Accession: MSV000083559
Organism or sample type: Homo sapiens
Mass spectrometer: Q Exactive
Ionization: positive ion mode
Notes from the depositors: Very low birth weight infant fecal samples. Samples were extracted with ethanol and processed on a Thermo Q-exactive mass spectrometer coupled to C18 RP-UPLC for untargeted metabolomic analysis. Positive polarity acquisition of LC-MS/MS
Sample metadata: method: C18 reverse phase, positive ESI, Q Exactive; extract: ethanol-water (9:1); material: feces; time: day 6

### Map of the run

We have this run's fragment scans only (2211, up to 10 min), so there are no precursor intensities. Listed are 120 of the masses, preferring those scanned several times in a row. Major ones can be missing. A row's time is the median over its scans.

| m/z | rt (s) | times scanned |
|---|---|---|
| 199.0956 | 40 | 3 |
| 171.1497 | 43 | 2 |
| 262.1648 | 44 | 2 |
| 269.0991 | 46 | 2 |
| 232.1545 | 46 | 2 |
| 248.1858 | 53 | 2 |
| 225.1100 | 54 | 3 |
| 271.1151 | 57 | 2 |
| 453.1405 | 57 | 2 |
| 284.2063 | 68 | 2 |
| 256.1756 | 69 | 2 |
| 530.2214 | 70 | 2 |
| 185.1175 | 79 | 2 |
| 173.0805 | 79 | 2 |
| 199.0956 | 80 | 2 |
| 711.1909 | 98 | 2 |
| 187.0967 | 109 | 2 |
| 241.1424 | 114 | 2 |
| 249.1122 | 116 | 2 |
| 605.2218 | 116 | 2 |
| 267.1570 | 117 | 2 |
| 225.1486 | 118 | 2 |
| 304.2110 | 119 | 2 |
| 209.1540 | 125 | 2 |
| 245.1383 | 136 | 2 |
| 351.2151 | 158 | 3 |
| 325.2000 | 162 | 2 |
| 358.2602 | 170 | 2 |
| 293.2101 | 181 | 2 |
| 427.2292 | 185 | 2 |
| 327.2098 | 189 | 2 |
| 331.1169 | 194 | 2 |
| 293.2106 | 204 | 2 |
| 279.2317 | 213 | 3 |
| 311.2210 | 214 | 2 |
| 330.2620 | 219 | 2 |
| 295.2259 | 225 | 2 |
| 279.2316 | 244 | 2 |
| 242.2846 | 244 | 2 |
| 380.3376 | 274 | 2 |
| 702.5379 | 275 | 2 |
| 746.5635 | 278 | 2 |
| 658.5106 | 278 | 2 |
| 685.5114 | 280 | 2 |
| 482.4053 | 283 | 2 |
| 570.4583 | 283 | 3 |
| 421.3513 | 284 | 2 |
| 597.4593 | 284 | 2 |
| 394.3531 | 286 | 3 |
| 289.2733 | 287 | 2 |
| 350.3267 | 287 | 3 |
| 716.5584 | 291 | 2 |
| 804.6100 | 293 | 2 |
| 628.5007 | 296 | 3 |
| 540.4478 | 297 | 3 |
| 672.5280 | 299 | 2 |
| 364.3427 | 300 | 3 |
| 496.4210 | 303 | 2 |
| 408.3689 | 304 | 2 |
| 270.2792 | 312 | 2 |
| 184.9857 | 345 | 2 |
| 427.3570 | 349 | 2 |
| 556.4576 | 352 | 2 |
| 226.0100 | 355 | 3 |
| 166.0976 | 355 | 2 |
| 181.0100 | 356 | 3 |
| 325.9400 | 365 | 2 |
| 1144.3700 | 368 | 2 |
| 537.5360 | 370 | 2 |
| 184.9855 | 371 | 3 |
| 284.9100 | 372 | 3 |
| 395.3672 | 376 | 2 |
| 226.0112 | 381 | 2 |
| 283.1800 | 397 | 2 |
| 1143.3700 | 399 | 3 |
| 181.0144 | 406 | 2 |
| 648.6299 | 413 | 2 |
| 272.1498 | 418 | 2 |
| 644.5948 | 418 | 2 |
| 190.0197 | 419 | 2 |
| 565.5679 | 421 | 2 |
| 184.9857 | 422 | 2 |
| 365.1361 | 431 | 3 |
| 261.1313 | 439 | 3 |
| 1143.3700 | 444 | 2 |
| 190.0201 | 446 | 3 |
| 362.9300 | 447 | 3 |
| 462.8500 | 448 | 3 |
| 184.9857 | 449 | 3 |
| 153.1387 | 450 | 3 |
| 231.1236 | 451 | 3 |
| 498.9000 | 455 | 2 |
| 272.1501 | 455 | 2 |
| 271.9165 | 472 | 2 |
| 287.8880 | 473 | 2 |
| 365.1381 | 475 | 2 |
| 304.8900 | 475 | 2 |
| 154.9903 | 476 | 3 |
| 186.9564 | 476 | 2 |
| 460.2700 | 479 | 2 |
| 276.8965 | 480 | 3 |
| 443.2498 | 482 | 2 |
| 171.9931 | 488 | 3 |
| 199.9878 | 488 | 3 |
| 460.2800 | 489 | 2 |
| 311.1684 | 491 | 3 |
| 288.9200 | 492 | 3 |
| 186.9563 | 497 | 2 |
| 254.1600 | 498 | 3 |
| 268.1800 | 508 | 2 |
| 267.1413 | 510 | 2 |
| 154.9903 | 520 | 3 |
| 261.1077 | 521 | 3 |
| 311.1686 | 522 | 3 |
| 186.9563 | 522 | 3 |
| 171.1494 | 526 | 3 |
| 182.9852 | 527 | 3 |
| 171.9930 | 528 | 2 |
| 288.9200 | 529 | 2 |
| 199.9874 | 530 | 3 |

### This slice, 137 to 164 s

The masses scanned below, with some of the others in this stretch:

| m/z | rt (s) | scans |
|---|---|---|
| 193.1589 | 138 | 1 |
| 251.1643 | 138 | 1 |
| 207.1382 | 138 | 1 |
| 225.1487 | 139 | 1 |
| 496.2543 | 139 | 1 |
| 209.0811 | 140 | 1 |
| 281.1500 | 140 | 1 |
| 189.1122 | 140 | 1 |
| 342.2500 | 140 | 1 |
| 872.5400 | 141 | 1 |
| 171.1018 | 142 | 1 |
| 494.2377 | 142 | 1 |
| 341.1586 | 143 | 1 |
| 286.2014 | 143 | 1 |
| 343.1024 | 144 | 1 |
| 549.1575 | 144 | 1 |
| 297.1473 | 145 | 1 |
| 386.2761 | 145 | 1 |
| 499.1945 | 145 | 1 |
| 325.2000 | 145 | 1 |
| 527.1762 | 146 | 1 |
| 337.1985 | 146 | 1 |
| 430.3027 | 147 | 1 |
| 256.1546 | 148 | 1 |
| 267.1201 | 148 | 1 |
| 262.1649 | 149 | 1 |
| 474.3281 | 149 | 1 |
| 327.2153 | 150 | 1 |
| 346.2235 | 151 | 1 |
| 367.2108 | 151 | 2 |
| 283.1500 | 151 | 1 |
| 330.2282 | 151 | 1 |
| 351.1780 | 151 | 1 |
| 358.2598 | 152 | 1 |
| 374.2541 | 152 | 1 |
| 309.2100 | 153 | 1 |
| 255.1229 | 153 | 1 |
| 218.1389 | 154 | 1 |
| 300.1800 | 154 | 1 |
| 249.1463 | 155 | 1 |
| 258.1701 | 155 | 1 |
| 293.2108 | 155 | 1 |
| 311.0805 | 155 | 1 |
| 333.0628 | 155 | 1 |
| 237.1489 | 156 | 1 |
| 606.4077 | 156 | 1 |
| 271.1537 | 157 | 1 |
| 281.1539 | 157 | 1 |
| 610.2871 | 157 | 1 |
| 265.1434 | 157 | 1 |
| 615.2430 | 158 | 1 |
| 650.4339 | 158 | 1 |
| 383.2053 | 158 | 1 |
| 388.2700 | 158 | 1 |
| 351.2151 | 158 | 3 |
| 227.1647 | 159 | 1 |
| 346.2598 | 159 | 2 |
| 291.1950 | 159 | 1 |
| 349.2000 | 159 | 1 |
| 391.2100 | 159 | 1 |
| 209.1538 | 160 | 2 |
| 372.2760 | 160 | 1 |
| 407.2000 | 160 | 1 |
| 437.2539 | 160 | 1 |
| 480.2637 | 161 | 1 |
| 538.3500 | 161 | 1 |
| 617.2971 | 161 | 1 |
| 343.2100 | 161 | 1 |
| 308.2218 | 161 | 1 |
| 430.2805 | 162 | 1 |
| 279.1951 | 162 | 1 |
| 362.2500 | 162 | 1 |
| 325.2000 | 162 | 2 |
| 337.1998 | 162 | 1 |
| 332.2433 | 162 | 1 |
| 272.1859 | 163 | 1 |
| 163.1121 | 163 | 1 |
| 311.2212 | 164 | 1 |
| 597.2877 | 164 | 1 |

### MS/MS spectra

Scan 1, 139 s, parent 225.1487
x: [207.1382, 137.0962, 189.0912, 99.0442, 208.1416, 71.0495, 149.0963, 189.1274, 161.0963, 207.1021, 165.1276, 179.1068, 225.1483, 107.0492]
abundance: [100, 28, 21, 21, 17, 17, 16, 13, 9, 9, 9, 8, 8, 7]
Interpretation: Composition C13H21O3+; not identified further.
Annotated peaks:
- 71.0495 = C4H7O+ loss of C9H14O2
- 99.0442 = C5H7O2+ loss of C8H14O
- 107.0492 = C7H7O+ loss of C6H14O2
- 137.0962 = C9H13O+ loss of C4H8O2
- 149.0963 = C10H13O+ loss of C3H8O2
- 161.0963 = C11H13O+
- 165.1276 = C11H17O+ loss of C2H4O2
- 179.1068 = C11H15O2+ loss of C2H6O
- 189.1274 = C13H17O+ loss of 2 H2O
- 207.1382 = C13H19O2+ loss of H2O
- 225.1483 = C13H21O3+ precursor

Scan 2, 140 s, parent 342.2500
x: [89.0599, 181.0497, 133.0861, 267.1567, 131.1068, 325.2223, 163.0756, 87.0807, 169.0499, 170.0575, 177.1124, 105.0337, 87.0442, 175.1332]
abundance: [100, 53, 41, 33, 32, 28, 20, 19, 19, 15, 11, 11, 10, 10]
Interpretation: C15H36NO7+; most likely C15H32O7 as [M+NH4]+. No structure assigned. Class: Organooxygen compounds.
Annotated peaks:
- 87.0442 = C4H7O2+
- 87.0807 = C5H11O+
- 89.0599 = C4H9O2+
- 105.0337 = C7H5O+
- 131.1068 = C7H15O2+
- 133.0861 = C6H13O3+
- 163.0756 = C10H11O2+
- 175.1332 = C9H19O3+
- 177.1124 = C8H17O4+
- 325.2223 = C15H33O7+ loss of NH3
Ranked candidates for C15H32O7 [M+NH4]+:
- CCCOCCOCCOCCOCCOCCOCCO 0.38
- CC(C)OCCOCCOCCOCCOCCOCCO 0.04
- something else 0.58

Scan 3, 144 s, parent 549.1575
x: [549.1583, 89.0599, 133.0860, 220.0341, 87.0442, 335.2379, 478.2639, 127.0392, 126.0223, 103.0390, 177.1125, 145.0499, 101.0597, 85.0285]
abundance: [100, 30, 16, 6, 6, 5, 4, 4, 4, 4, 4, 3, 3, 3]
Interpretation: C24H30NaO13+; most likely C24H30O13 as [M+Na]+. No structure assigned.
Annotated peaks:
- 85.0285 = C4H5O2+
- 87.0442 = C4H7O2+
- 89.0599 = C4H9O2+
- 101.0597 = C5H9O2+
- 103.0390 = C4H7O3+
- 127.0392 = C6H7O3+
- 133.0860 = C6H13O3+
- 145.0499 = C6H9O4+
- 177.1125 = C8H17O4+
- 220.0341 = C9H9NaO5+•
- 549.1583 = C24H30NaO13+ precursor
Ranked candidates for C24H30O13 [M+Na]+:
- COc1cc(C(=O)OCC2OC(Oc3c(OC)cc(CO)cc3OC)C(O)C(O)C2O)cc(OC)c1O (in silico) 0.08
- COc1cc(C(=O)OCC2OC(Oc3cc(OC)c(OC)c(OC)c3)C(O)C(O)C2O)cc(OC)c1O 0.05
- COc1cc(OC)c(OC2OC(COC(=O)c3cc(OC)c(O)c(OC)c3)C(O)C(O)C2O)c(OC)c1 (in silico) 0.03
- something else 0.84

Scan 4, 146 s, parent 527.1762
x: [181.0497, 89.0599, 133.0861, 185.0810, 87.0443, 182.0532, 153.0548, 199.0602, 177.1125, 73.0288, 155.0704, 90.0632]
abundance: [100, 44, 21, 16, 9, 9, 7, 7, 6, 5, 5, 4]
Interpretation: Appears at about the same time as scan 3, and together they fit one molecule, C24H30O13, as [M+Na]+ there and [M+H]+ here. So this ion is probably C24H31O13+.
Annotated peaks:
- 73.0288 = C3H5O2+
- 87.0443 = C4H7O2+
- 89.0599 = C4H9O2+
- 133.0861 = C6H13O3+
- 153.0548 = C8H9O3+
- 155.0704 = C8H11O3+
- 177.1125 = C8H17O4+
- 181.0497 = C9H9O4+
- 185.0810 = C9H13O4+
- 199.0602 = C9H11O5+
Ranked candidates for C24H30O13 [M+H]+:
- COc1cc(C(=O)OCC2OC(Oc3cc(OC)c(OC)c(OC)c3)C(O)C(O)C2O)cc(OC)c1O 0.10
- COc1cc(OC)c(OC2OC(COC(=O)c3cc(OC)c(O)c(OC)c3)C(O)C(O)C2O)c(OC)c1 (in silico) 0.04
- something else 0.86

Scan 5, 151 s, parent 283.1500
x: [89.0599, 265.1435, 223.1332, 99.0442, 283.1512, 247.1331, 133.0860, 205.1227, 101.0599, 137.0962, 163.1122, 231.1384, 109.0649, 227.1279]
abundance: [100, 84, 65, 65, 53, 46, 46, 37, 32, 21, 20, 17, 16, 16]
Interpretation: Small ions: 89.0599 C4H9O2+. Commonly read as 89.0599 (polyethylene glycol unit), though other structures fit. No confident formula. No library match.

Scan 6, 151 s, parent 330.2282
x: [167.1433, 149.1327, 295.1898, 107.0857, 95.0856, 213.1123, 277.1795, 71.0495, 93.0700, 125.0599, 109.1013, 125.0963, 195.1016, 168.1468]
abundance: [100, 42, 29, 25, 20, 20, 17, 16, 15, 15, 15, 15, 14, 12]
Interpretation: C17H32NO5+; most likely C17H28O5 as [M+NH4]+. No structure assigned.
Annotated peaks:
- 71.0495 = C4H7O+
- 93.0700 = C7H9+
- 95.0856 = C7H11+
- 107.0857 = C8H11+
- 109.1013 = C8H13+
- 125.0599 = C7H9O2+
- 125.0963 = C8H13O+
- 149.1327 = C11H17+ loss of C6H15NO5
- 167.1433 = C11H19O+ loss of C6H13NO4
- 213.1123 = C11H17O4+ loss of C6H15NO
- 277.1795 = C17H25O3+ loss of 2 H2O + NH3
- 295.1898 = C17H27O4+ loss of H2O + NH3

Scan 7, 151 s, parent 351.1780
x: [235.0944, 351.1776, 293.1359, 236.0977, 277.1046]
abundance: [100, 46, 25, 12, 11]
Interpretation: C17H28NaO6+; most likely C17H28O6 as [M+Na]+. No structure assigned.
Annotated peaks:
- 235.0944 = C11H16NaO4+ loss of C6H12O2
- 277.1046 = C13H18NaO5+ loss of C4H10O
- 293.1359 = C14H22NaO5+ loss of C3H6O
- 351.1776 = C17H28NaO6+ precursor

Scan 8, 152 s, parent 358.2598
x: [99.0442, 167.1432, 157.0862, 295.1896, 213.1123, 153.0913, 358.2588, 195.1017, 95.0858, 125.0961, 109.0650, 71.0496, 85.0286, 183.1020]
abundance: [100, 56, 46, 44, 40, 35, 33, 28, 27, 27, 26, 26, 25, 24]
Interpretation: C19H36NO5+; most likely C19H32O5 as [M+NH4]+. No structure assigned.
Annotated peaks:
- 71.0496 = C4H7O+
- 85.0286 = C4H5O2+
- 95.0858 = C7H11+
- 99.0442 = C5H7O2+
- 109.0650 = C7H9O+
- 125.0961 = C8H13O+
- 153.0913 = C9H13O2+
- 157.0862 = C8H13O3+
- 167.1432 = C11H19O+ loss of C8H17NO4
- 183.1020 = C10H15O3+ loss of C9H21NO2
- 195.1017 = C11H15O3+
- 213.1123 = C11H17O4+ loss of C8H19NO
- 295.1896 = C17H27O4+
- 358.2588 = C19H36NO5+ precursor

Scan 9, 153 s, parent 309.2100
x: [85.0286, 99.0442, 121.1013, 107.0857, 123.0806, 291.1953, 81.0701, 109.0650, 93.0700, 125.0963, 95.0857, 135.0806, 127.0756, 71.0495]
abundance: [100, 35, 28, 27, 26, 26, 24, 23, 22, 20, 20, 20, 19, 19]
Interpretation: Small ions: 121.1013 C9H13+, 107.0857 C8H11+, 95.0857 C7H11+, 93.0700 C7H9+, 85.0286 C4H5O2+, 81.0701 C6H9+. No confident formula. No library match.

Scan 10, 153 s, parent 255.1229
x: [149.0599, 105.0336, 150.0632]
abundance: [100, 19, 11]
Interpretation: [M+H]+ of C13H18O5, probably 2-[2-(2-hydroxyethoxy)ethoxy]ethyl benzoate, O=C(OCCOCCOCCO)c1ccccc1. Class: Benzene and substituted derivatives.
Annotated peaks:
- 105.0336 = C7H5O+ benzoyl
- 149.0599 = C9H9O2+ loss of C4H10O3
Ranked candidates for C13H18O5 [M+H]+:
- 2-[2-(2-hydroxyethoxy)ethoxy]ethyl benzoate, O=C(OCCOCCOCCO)c1ccccc1 0.79
- something else 0.21

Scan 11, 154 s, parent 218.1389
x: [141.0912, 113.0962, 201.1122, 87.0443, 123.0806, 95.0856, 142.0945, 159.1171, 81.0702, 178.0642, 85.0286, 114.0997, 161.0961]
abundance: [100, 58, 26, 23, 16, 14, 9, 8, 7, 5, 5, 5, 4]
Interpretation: C10H20NO4+; most likely C10H16O4 as [M+NH4]+. No structure assigned.
Annotated peaks:
- 81.0702 = C6H9+ loss of C4H11NO4
- 85.0286 = C4H5O2+ loss of C6H15NO2
- 87.0443 = C4H7O2+ loss of C6H13NO2
- 95.0856 = C7H11+ loss of C3H9NO4
- 113.0962 = C7H13O+ loss of C3H7NO3
- 123.0806 = C8H11O+
- 141.0912 = C8H13O2+ loss of C2H7NO2
- 201.1122 = C10H17O4+ loss of NH3

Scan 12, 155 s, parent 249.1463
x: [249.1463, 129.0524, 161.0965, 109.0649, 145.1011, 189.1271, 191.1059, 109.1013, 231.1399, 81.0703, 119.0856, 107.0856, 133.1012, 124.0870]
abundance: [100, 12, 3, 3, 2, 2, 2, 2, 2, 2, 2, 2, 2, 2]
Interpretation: C13H22NaO3+; most likely C13H22O3 as [M+Na]+. No structure assigned. A better scan would help confirm this.
Annotated peaks:
- 81.0703 = C6H9+ loss of C7H13NaO3
- 107.0856 = C8H11+ loss of C5H11NaO3
- 109.0649 = C7H9O+ loss of C6H13NaO2
- 109.1013 = C8H13+ loss of C5H9NaO3
- 119.0856 = C9H11+
- 129.0524 = C4H10NaO3+ loss of C9H12
- 133.1012 = C10H13+
- 145.1011 = C11H13+
- 161.0965 = C11H13O+
- 189.1271 = C13H17O+
- 249.1463 = C13H22NaO3+ precursor

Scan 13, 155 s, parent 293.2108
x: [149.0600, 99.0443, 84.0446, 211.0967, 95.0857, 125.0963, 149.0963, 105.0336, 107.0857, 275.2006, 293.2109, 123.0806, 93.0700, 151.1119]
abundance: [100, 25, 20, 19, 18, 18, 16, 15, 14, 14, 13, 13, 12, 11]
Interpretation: Best ion formula, uncertain: C18H29O3+.
Annotated peaks:
- 93.0700 = C7H9+
- 95.0857 = C7H11+ loss of C11H18O3
- 99.0443 = C5H7O2+ loss of C13H22O
- 105.0336 = C7H5O+ loss of C11H24O2
- 107.0857 = C8H11+ loss of C10H18O3
- 123.0806 = C8H11O+ loss of C10H18O2
- 125.0963 = C8H13O+ loss of C10H16O2
- 149.0600 = C9H9O2+ loss of C9H20O
- 149.0963 = C10H13O+ loss of C8H16O2
- 151.1119 = C10H15O+ loss of C8H14O2
- 275.2006 = C18H27O2+ loss of H2O
- 293.2109 = C18H29O3+ precursor

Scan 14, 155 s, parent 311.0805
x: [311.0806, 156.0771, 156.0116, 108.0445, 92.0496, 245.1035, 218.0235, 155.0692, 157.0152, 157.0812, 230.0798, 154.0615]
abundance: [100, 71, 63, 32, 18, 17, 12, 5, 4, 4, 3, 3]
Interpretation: Neutral formula C12H14N4O4S ([M+H]+); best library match Sulfadimethoxine, SMILES COc1cc(NS(=O)(=O)c2ccc(N)cc2)nc(OC)n1. The spectrum does not separate it from Sulfadoxine (COc1ncnc(NS(=O)(=O)c2ccc(N)cc2)c1OC). Belongs to Benzene and substituted derivatives.
Annotated peaks:
- 92.0496 = C6H6N+
- 108.0445 = C6H6NO+
- 154.0615 = C6H8N3O2+ loss of C6H7NO2S
- 156.0116 = C6H6NO2S+ loss of C6H9N3O2
- 156.0771 = C6H10N3O2+ loss of C6H5NO2S
- 218.0235 = C6H8N3O4S+ loss of C6H7N
- 245.1035 = C12H13N4O2+ loss of H2O2S
- 311.0806 = C12H15N4O4S+ precursor

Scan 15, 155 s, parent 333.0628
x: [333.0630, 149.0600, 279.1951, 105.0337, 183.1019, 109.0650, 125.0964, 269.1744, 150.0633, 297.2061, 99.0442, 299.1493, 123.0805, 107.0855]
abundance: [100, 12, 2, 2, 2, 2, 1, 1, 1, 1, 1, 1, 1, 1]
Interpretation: Elutes with scan 14, and together they fit one molecule, C12H14N4O4S, as [M+H]+ there and [M+Na]+ here. [M+Na]+ of C12H14N4O4S; best candidate, uncertain: Sulfadimethoxine, COc1cc(NS(=O)(=O)c2ccc(N)cc2)nc(OC)n1. Class: Benzene and substituted derivatives. Another ion of the same compound would help confirm this.
Annotated peaks:
- 99.0442 = C5H7O2+
- 105.0337 = C7H5O+
- 107.0855 = C8H11+
- 109.0650 = C7H9O+
- 123.0805 = C8H11O+
- 125.0964 = C8H13O+
- 149.0600 = C9H9O2+ loss of C3H5N4NaO2S
- 183.1019 = C11H14NNa+•
- 333.0630 = C12H14N4NaO4S+ precursor

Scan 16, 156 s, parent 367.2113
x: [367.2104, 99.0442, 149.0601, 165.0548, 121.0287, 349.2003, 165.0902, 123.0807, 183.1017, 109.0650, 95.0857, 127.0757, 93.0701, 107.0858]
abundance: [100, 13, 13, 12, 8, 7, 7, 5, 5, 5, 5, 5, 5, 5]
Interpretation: Composition C20H31O6+; not identified further.
Annotated peaks:
- 93.0701 = C7H9+
- 95.0857 = C7H11+
- 99.0442 = C5H7O2+
- 107.0858 = C8H11+
- 109.0650 = C7H9O+
- 121.0287 = C7H5O2+
- 123.0807 = C8H11O+
- 127.0757 = C7H11O2+
- 149.0601 = C9H9O2+
- 165.0548 = C9H9O3+
- 165.0902 = C10H13O2+
- 183.1017 = C10H15O3+ loss of C10H16O3
- 349.2003 = C20H29O5+ loss of H2O
- 367.2104 = C20H31O6+ precursor

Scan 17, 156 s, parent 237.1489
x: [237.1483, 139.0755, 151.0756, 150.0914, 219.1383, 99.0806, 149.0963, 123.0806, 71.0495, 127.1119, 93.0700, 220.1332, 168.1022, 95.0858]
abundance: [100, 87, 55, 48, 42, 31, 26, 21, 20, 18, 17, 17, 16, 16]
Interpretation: C14H21O3+; most likely C14H20O3 as [M+H]+. No structure assigned.
Annotated peaks:
- 71.0495 = C4H7O+ loss of C10H14O2
- 93.0700 = C7H9+ loss of C7H12O3
- 95.0858 = C7H11+ loss of C7H10O3
- 99.0806 = C6H11O+ loss of C8H10O2
- 123.0806 = C8H11O+ loss of C6H10O2
- 127.1119 = C8H15O+ loss of C6H6O2
- 139.0755 = C8H11O2+ loss of C6H10O
- 149.0963 = C10H13O+ loss of C4H8O2
- 151.0756 = C9H11O2+ loss of C5H10O
- 219.1383 = C14H19O2+ loss of H2O
- 237.1483 = C14H21O3+ precursor

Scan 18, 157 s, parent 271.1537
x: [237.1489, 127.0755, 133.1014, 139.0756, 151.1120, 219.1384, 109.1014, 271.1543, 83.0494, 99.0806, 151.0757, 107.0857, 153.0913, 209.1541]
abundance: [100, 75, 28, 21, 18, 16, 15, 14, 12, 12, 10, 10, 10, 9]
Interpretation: Best ion formula, uncertain: C14H23O5+. Another ion of the same compound would help confirm this.
Annotated peaks:
- 83.0494 = C5H7O+ loss of C9H16O4
- 99.0806 = C6H11O+ loss of C8H12O4
- 107.0857 = C8H11+ loss of C6H12O5
- 109.1014 = C8H13+ loss of C6H10O5
- 127.0755 = C7H11O2+ loss of C7H12O3
- 133.1014 = C10H13+ loss of C4H10O5
- 139.0756 = C8H11O2+ loss of C6H12O3
- 151.0757 = C9H11O2+ loss of C5H12O3
- 151.1120 = C10H15O+ loss of C4H8O4
- 153.0913 = C9H13O2+ loss of C5H10O3
- 209.1541 = C13H21O2+ loss of CH2O3
- 271.1543 = C14H23O5+ precursor

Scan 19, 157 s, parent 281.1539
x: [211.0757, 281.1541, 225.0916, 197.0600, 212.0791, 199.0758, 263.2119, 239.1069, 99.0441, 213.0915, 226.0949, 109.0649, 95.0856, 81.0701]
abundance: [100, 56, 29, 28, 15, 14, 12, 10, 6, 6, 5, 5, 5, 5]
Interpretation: C19H21O2+; most likely C19H20O2 as [M+H]+. No structure assigned.
Annotated peaks:
- 81.0701 = C6H9+
- 95.0856 = C7H11+ loss of C12H10O2
- 99.0441 = C5H7O2+ loss of C14H14
- 109.0649 = C7H9O+ loss of C12H12O
- 197.0600 = C13H9O2+ loss of C6H12
- 199.0758 = C13H11O2+ loss of C6H10
- 211.0757 = C14H11O2+ loss of C5H10
- 213.0915 = C14H13O2+ loss of C5H8
- 225.0916 = C15H13O2+ loss of C4H8
- 239.1069 = C16H15O2+ loss of C3H6
- 281.1541 = C19H21O2+ precursor
Ranked candidates for C19H20O2 [M+H]+:
- Oc1ccc2cc1-c1cc(ccc1O)CCCC=CCC2 (in silico) 0.07
- Oc1ccc2cc1Oc1ccc(cc1)CCCC=CCC2 0.04
- something else 0.89

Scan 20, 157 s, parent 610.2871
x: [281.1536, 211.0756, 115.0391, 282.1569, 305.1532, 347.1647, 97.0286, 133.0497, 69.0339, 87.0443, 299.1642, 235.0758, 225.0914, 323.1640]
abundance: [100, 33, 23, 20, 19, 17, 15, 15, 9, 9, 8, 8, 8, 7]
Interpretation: Tentatively Aceroside III, OCC1(O)COC(OCC2OC(OC3CCCCc4ccc(O)c(c4)Oc4ccc(cc4)CC3)C(O)C(O)C2O)C1O or a related isomer (C30H40O12, [M+NH4]+).
Annotated peaks:
- 69.0339 = C4H5O+
- 87.0443 = C4H7O2+
- 97.0286 = C5H5O2+
- 115.0391 = C5H7O3+
- 133.0497 = C5H9O4+
- 211.0756 = C14H11O2+
- 225.0914 = C15H13O2+
- 235.0758 = C16H11O2+
- 281.1536 = C19H21O2+
- 299.1642 = C19H23O3+
- 305.1532 = C21H21O2+
- 323.1640 = C21H23O3+
Ranked candidates for C30H40O12 [M+NH4]+:
- Aceroside III, OCC1(O)COC(OCC2OC(OC3CCCCc4ccc(O)c(c4)Oc4ccc(cc4)CC3)C(O)C(O)C2O)C1O 0.34
- OCC1(O)COC(OCC2OC(OC3CCCCc4ccc(O)c(c4)Oc4cccc(c4)CC3)C(O)C(O)C2O)C1O 0.13
- something else 0.53

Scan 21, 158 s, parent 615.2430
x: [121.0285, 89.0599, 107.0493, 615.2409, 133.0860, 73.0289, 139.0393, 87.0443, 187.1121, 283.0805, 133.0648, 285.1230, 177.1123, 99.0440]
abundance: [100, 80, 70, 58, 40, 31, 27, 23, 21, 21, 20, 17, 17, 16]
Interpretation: Elutes with scan 20, and the two masses fit one molecule, C30H40O12, as [M+NH4]+ there and [M+Na]+ here. That would make the ion C30H40NaO12+.
Annotated peaks:
- 73.0289 = C3H5O2+
- 87.0443 = C4H7O2+
- 89.0599 = C4H9O2+
- 99.0440 = C5H7O2+
- 107.0493 = C7H7O+
- 121.0285 = C7H5O2+
- 133.0648 = C9H9O+
- 133.0860 = C6H13O3+
- 139.0393 = C7H7O3+
- 177.1123 = C8H17O4+
- 187.1121 = C13H15O+
- 615.2409 = C30H40NaO12+ precursor

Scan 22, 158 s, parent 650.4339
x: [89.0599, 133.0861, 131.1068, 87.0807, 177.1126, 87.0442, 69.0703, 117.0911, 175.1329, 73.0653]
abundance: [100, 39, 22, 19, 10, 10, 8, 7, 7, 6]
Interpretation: C29H64NO14+; most likely C29H60O14 as [M+NH4]+. No structure assigned. Class: Organooxygen compounds.
Annotated peaks:
- 69.0703 = C5H9+
- 73.0653 = C4H9O+
- 87.0442 = C4H7O2+
- 87.0807 = C5H11O+
- 89.0599 = C4H9O2+
- 117.0911 = C6H13O2+
- 131.1068 = C7H15O2+
- 133.0861 = C6H13O3+
- 175.1329 = C9H19O3+
- 177.1126 = C8H17O4+
Ranked candidates for C29H60O14 [M+NH4]+:
- CCCOCCOCCOCCOCCOCCOCCOCCOCCOCCOCCOCCOCCOCCO (in silico) 0.09
- CC(C)OCCOCCOCCOCCOCCOCCOCCOCCOCCOCCOCCOCCOCCO (in silico) 0.06
- something else 0.85

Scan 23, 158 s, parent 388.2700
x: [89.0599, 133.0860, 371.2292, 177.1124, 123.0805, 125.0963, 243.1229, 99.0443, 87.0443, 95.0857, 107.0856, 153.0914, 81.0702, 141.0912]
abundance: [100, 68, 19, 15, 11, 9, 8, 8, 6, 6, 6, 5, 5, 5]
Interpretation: C20H38NO6+; most likely C20H34O6 as [M+NH4]+. No structure assigned.
Annotated peaks:
- 81.0702 = C6H9+
- 87.0443 = C4H7O2+
- 89.0599 = C4H9O2+
- 95.0857 = C7H11+
- 99.0443 = C5H7O2+
- 107.0856 = C8H11+
- 123.0805 = C8H11O+
- 125.0963 = C8H13O+
- 133.0860 = C6H13O3+
- 141.0912 = C8H13O2+
- 153.0914 = C9H13O2+
- 177.1124 = C8H17O4+
- 243.1229 = C12H19O5+ loss of C8H19NO

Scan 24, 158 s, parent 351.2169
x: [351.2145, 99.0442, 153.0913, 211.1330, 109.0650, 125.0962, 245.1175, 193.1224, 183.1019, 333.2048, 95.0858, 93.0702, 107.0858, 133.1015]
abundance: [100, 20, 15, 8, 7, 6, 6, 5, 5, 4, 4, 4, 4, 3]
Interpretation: Composition C20H31O5+; not identified further.
Annotated peaks:
- 93.0702 = C7H9+
- 95.0858 = C7H11+
- 99.0442 = C5H7O2+
- 107.0858 = C8H11+
- 109.0650 = C7H9O+
- 125.0962 = C8H13O+
- 133.1015 = C10H13+
- 153.0913 = C9H13O2+ loss of C11H18O3
- 183.1019 = C10H15O3+ loss of C10H16O2
- 193.1224 = C12H17O2+ loss of C8H14O3
- 211.1330 = C12H19O3+ loss of C8H12O2
- 333.2048 = C20H29O4+ loss of H2O
- 351.2145 = C20H31O5+ precursor

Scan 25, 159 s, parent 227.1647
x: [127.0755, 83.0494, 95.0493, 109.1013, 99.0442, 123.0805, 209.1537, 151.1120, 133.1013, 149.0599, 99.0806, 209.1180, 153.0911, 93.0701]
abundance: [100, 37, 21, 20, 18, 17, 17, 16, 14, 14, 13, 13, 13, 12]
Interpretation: Elutes with scan 12, and the two masses fit one molecule, C13H22O3, as [M+Na]+ there and [M+H]+ here. The ion is then C13H23O3+.
Annotated peaks:
- 83.0494 = C5H7O+ loss of C8H16O2
- 93.0701 = C7H9+ loss of C6H14O3
- 95.0493 = C6H7O+ loss of C7H16O2
- 99.0442 = C5H7O2+ loss of C8H16O
- 99.0806 = C6H11O+ loss of C7H12O2
- 109.1013 = C8H13+ loss of C5H10O3
- 123.0805 = C8H11O+ loss of C5H12O2
- 127.0755 = C7H11O2+ loss of C6H12O
- 133.1013 = C10H13+
- 151.1120 = C10H15O+ loss of C3H8O2
- 153.0911 = C9H13O2+ loss of C4H10O
- 209.1537 = C13H21O2+ loss of H2O

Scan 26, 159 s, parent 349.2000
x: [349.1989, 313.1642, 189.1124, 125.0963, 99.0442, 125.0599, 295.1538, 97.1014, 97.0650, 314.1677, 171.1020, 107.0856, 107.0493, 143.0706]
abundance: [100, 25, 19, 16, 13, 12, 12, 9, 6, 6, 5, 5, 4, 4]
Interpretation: Best ion formula, uncertain: C20H29O5+. A better scan would help confirm this.
Annotated peaks:
- 97.0650 = C6H9O+
- 97.1014 = C7H13+
- 99.0442 = C5H7O2+
- 107.0493 = C7H7O+
- 107.0856 = C8H11+
- 125.0599 = C7H9O2+
- 125.0963 = C8H13O+
- 143.0706 = C7H11O3+
- 171.1020 = C9H15O3+ loss of C11H14O2
- 189.1124 = C9H17O4+ loss of C11H12O
- 295.1538 = C16H23O5+ loss of C4H6
- 349.1989 = C20H29O5+ precursor

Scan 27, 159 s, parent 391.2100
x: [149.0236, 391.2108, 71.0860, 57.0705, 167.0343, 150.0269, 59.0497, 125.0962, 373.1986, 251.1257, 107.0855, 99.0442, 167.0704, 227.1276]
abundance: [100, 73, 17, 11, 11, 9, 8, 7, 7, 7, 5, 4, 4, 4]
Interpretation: Best ion formula, uncertain: C20H32NaO6+.
Annotated peaks:
- 57.0705 = C4H9+
- 59.0497 = C3H7O+
- 71.0860 = C5H11+
- 99.0442 = C5H7O2+
- 107.0855 = C8H11+
- 125.0962 = C8H13O+
- 149.0236 = C8H5O3+
- 167.0343 = C8H7O4+
- 167.0704 = C9H11O3+
- 227.1276 = C12H19O4+ loss of C8H13NaO2
- 251.1257 = C12H20NaO4+ loss of C8H12O2
- 373.1986 = C20H30NaO5+ loss of H2O
- 391.2108 = C20H32NaO6+ precursor

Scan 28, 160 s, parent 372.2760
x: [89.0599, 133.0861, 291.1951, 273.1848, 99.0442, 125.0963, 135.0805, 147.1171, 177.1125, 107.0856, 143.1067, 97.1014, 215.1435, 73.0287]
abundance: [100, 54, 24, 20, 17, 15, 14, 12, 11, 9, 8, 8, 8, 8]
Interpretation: C20H38NO5+; most likely C20H34O5 as [M+NH4]+. No structure assigned.
Annotated peaks:
- 73.0287 = C3H5O2+
- 97.1014 = C7H13+
- 99.0442 = C5H7O2+
- 107.0856 = C8H11+
- 125.0963 = C8H13O+
- 135.0805 = C9H11O+
- 143.1067 = C8H15O2+
- 147.1171 = C11H15+
- 273.1848 = C18H25O2+
- 291.1951 = C18H27O3+

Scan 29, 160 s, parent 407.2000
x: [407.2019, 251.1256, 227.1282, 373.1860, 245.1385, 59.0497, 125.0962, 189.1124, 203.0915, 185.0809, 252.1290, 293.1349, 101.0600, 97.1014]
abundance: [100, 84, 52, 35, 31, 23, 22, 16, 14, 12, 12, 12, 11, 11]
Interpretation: Small ions: 97.1014 C7H13+, 59.0497 C3H7O+. No confident formula. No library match.

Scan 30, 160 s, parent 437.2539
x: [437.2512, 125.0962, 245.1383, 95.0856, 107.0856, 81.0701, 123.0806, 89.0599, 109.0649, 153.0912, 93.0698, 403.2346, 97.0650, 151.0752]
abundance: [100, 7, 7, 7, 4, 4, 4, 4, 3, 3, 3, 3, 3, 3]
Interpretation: Best ion formula, uncertain: C24H38NO4S+. The selected precursor is its M+1 isotope peak.

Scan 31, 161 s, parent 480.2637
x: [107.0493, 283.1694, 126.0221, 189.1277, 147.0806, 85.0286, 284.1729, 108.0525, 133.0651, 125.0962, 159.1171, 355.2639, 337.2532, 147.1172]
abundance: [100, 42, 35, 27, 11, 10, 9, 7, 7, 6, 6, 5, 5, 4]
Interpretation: Small ions: 159.1171 C12H15+, 85.0286 C4H5O2+. No confident formula. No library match.

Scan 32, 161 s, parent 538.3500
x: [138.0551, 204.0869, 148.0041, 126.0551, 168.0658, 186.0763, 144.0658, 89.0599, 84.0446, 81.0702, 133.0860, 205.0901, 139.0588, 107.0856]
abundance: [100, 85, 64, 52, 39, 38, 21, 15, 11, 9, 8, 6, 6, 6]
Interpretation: Best ion formula, uncertain: C26H53NO8P+. The call may need more than this one scan.
Annotated peaks:
- 81.0702 = C6H9+
- 84.0446 = C4H6NO+
- 89.0599 = C4H9O2+
- 107.0856 = C8H11+
- 126.0551 = C6H8NO2+
- 133.0860 = C6H13O3+
- 138.0551 = C7H8NO2+
- 144.0658 = C6H10NO3+
- 168.0658 = C8H10NO3+
- 186.0763 = C8H12NO4+
- 204.0869 = C8H14NO5+

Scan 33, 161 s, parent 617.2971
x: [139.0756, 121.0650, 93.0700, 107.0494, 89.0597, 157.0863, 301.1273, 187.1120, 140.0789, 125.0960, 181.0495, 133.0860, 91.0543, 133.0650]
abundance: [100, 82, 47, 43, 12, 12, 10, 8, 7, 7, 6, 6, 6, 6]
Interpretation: Best ion formula, uncertain: C33H45O11+.
Annotated peaks:
- 89.0597 = C4H9O2+
- 91.0543 = C7H7+
- 93.0700 = C7H9+
- 107.0494 = C7H7O+
- 121.0650 = C8H9O+
- 125.0960 = C8H13O+
- 133.0650 = C9H9O+
- 133.0860 = C6H13O3+
- 139.0756 = C8H11O2+
- 157.0863 = C8H13O3+
- 181.0495 = C9H9O4+
- 187.1120 = C13H15O+
- 301.1273 = C14H21O7+

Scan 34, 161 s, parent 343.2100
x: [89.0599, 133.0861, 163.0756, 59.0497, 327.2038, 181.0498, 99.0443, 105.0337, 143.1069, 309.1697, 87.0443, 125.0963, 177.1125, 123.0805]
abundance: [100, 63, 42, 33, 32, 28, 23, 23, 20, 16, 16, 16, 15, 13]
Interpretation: Composition C18H31O6+; not identified further. A better scan would help confirm this.
Annotated peaks:
- 59.0497 = C3H7O+
- 87.0443 = C4H7O2+
- 89.0599 = C4H9O2+
- 99.0443 = C5H7O2+
- 105.0337 = C7H5O+
- 123.0805 = C8H11O+
- 125.0963 = C8H13O+
- 133.0861 = C6H13O3+
- 143.1069 = C8H15O2+
- 163.0756 = C10H11O2+
- 177.1125 = C8H17O4+ loss of C10H14O2
- 181.0498 = C9H9O4+
- 309.1697 = C17H25O5+

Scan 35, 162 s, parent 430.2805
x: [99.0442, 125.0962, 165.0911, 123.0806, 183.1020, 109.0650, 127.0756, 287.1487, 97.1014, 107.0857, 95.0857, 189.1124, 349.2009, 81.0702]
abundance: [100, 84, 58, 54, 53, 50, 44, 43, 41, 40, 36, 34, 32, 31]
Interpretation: C22H40NO7+; most likely C22H36O7 as [M+NH4]+. No structure assigned.
Annotated peaks:
- 81.0702 = C6H9+
- 95.0857 = C7H11+
- 97.1014 = C7H13+
- 99.0442 = C5H7O2+
- 107.0857 = C8H11+
- 109.0650 = C7H9O+
- 123.0806 = C8H11O+
- 125.0962 = C8H13O+
- 127.0756 = C7H11O2+
- 165.0911 = C10H13O2+
- 183.1020 = C10H15O3+
- 189.1124 = C9H17O4+
- 287.1487 = C14H23O6+ loss of C8H17NO
- 349.2009 = C20H29O5+

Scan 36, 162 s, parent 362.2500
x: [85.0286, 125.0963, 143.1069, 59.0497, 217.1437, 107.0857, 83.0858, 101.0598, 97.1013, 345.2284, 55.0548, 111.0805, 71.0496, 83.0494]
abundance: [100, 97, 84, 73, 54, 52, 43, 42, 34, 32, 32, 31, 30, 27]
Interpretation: Small ions: 107.0857 C8H11+, 97.1013 C7H13+, 85.0286 C4H5O2+, 83.0858 C6H11+, 71.0496 C4H7O+, 59.0497 C3H7O+, 55.0548 C4H7+. No confident formula. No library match.

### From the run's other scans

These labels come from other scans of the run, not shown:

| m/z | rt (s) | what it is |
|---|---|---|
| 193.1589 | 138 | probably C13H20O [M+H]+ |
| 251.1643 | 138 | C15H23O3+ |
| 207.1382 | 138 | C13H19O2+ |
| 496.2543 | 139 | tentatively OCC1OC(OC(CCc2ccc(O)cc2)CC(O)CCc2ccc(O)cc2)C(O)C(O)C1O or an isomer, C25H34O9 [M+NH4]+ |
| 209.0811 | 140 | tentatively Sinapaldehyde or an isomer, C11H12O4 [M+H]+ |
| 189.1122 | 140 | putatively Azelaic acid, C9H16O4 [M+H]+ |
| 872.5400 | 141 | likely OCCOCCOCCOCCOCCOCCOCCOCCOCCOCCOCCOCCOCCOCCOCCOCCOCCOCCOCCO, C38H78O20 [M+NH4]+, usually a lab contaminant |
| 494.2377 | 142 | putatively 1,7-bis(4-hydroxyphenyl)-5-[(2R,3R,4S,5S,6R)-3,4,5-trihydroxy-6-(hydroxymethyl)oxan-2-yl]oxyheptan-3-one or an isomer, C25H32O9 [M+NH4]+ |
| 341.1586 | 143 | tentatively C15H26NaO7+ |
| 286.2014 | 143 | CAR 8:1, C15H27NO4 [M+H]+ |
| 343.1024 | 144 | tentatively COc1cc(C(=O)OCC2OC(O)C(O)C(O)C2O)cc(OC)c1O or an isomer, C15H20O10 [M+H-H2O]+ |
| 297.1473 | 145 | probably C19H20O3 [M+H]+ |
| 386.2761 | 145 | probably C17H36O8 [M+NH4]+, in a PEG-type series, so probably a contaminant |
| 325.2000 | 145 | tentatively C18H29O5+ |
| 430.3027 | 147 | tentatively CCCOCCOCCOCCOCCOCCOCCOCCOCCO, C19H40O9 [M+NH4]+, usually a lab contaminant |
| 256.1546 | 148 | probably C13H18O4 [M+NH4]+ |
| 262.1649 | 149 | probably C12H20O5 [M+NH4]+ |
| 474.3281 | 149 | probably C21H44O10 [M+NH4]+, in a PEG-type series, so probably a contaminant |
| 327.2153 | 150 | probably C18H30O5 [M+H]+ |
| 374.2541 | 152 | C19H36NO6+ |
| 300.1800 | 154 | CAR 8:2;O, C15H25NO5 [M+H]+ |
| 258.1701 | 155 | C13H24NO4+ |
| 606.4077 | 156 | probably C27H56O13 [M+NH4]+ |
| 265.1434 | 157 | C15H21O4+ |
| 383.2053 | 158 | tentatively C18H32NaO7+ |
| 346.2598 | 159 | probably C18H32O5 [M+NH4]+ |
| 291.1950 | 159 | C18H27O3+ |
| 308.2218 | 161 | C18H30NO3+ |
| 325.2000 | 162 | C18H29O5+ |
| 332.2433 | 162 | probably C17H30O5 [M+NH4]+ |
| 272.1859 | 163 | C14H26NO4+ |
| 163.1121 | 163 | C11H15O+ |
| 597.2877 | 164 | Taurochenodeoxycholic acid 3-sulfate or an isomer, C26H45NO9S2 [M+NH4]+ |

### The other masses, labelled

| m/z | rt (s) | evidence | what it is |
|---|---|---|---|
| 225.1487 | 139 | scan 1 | C13H21O3+ |
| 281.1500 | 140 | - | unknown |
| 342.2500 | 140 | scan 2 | probably C15H32O7 [M+NH4]+, in a PEG-type series, so probably a contaminant |
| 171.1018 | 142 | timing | probably [M+H-H2O]+ of the molecule that gives 189.1122 (putatively Azelaic acid) |
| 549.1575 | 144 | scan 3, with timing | probably [M+Na]+ of the molecule that gives 527.1762 (C24H30O13) |
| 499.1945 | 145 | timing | probably [M+Na]+ of the molecule that gives 494.2377 (C25H32O9) |
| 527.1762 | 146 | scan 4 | probably C24H30O13 [M+H]+ |
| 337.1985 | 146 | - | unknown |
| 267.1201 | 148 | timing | probably [M+Na]+ of the molecule that gives 262.1649 (C12H20O5) |
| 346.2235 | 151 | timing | probably [M+NH4]+ of the molecule that gives 351.1780 (C17H28O6) |
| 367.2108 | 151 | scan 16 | C20H31O6+ |
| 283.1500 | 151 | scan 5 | unknown |
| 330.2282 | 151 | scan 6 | probably C17H28O5 [M+NH4]+ |
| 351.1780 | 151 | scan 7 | probably C17H28O6 [M+Na]+ |
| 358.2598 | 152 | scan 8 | probably C19H32O5 [M+NH4]+ |
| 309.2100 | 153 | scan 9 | unknown |
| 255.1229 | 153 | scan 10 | likely 2-[2-(2-hydroxyethoxy)ethoxy]ethyl benzoate, C13H18O5 [M+H]+, usually a lab contaminant |
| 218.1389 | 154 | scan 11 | probably C10H16O4 [M+NH4]+ |
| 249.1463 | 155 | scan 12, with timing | probably [M+Na]+ of the molecule that gives 227.1647 (C13H22O3) |
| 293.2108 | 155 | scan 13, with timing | probably [M+H-2H2O]+ of the molecule that gives 346.2598 (C18H32O5) |
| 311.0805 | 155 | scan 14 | putatively Sulfadimethoxine or an isomer, C12H14N4O4S [M+H]+, often an added standard |
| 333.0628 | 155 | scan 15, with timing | probably [M+Na]+ of the molecule that gives 311.0805 (putatively Sulfadimethoxine or an isomer), often an added standard |
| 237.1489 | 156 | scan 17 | probably C14H20O3 [M+H]+ |
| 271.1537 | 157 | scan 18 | tentatively C14H23O5+ |
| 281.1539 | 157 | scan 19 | probably C19H20O2 [M+H]+ |
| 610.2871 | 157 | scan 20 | tentatively Aceroside III or an isomer, C30H40O12 [M+NH4]+ |
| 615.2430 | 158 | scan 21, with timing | probably [M+Na]+ of the molecule that gives 610.2871 (tentatively Aceroside III or an isomer) |
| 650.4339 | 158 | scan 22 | probably C29H60O14 [M+NH4]+ |
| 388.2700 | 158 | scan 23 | probably C20H34O6 [M+NH4]+ |
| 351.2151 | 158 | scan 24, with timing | C20H31O5+, though it may just be [M+Na]+ of the molecule that gives 346.2598 (C18H32O5) |
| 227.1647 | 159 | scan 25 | probably C13H22O3 [M+H]+ |
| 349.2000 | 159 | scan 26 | tentatively C20H29O5+ |
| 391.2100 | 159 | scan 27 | tentatively C20H32NaO6+ |
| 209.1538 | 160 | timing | probably [M+H-H2O]+ of the molecule that gives 227.1647 (C13H22O3) |
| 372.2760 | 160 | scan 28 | probably C20H34O5 [M+NH4]+ |
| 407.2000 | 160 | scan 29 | unknown |
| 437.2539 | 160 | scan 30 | perhaps an isotope peak of C24H38NO4S+ |
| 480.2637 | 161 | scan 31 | unknown |
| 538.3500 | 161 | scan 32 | tentatively C26H53NO8P+ |
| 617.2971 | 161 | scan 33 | tentatively C33H45O11+ |
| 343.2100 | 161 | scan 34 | probably C18H31O6+ |
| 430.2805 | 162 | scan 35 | probably C22H36O7 [M+NH4]+ |
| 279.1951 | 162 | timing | probably [M+H-2H2O]+ of the molecule that gives 332.2433 (C17H30O5) |
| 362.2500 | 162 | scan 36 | unknown |
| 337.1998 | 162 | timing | probably [M+Na]+ of the molecule that gives 332.2433 (C17H30O5) |
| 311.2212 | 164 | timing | probably [M+H-H2O]+ of the molecule that gives 346.2598 (C18H32O5) |

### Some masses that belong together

- At 140 s, 2 masses probably come from one molecule, putatively Azelaic acid (C9H16O4): 189.1122 [M+H]+ and 171.1018 [M+H-H2O]+.
- At 142 s, 2 masses probably come from one molecule, putatively 1,7-bis(4-hydroxyphenyl)-5-[(2R,3R,4S,5S,6R)-3,4,5-trihydroxy-6-(hydroxymethyl)oxan-2-yl]oxyheptan-3-one or an isomer (C25H32O9): 494.2377 [M+NH4]+ and 499.1945 [M+Na]+.
- At 146 s, 2 masses probably come from one molecule, C24H30O13: 527.1762 [M+H]+ and 549.1575 [M+Na]+.
- At 149 s, 2 masses probably come from one molecule, C12H20O5: 262.1649 [M+NH4]+ and 267.1201 [M+Na]+.
- At 151 s, 2 masses probably come from one molecule, C17H28O6: 351.1780 [M+Na]+ and 346.2235 [M+NH4]+.
- At 155 s, 2 masses probably come from one molecule, putatively Sulfadimethoxine or an isomer (C12H14N4O4S), often an added standard: 311.0805 [M+H]+ and 333.0628 [M+Na]+.
- At 157 s, 2 masses probably come from one molecule, tentatively Aceroside III or an isomer (C30H40O12): 610.2871 [M+NH4]+ and 615.2430 [M+Na]+.
- At 159 s, 3 masses probably come from one molecule, C13H22O3: 227.1647 [M+H]+, 249.1463 [M+Na]+ and 209.1538 [M+H-H2O]+.
- At 159 s, 3 masses probably come from one molecule, C18H32O5: 346.2598 [M+NH4]+, 311.2212 [M+H-H2O]+ and 293.2108 [M+H-2H2O]+.
- At 162 s, 3 masses probably come from one molecule, C17H30O5: 332.2433 [M+NH4]+, 337.1998 [M+Na]+ and 279.1951 [M+H-2H2O]+.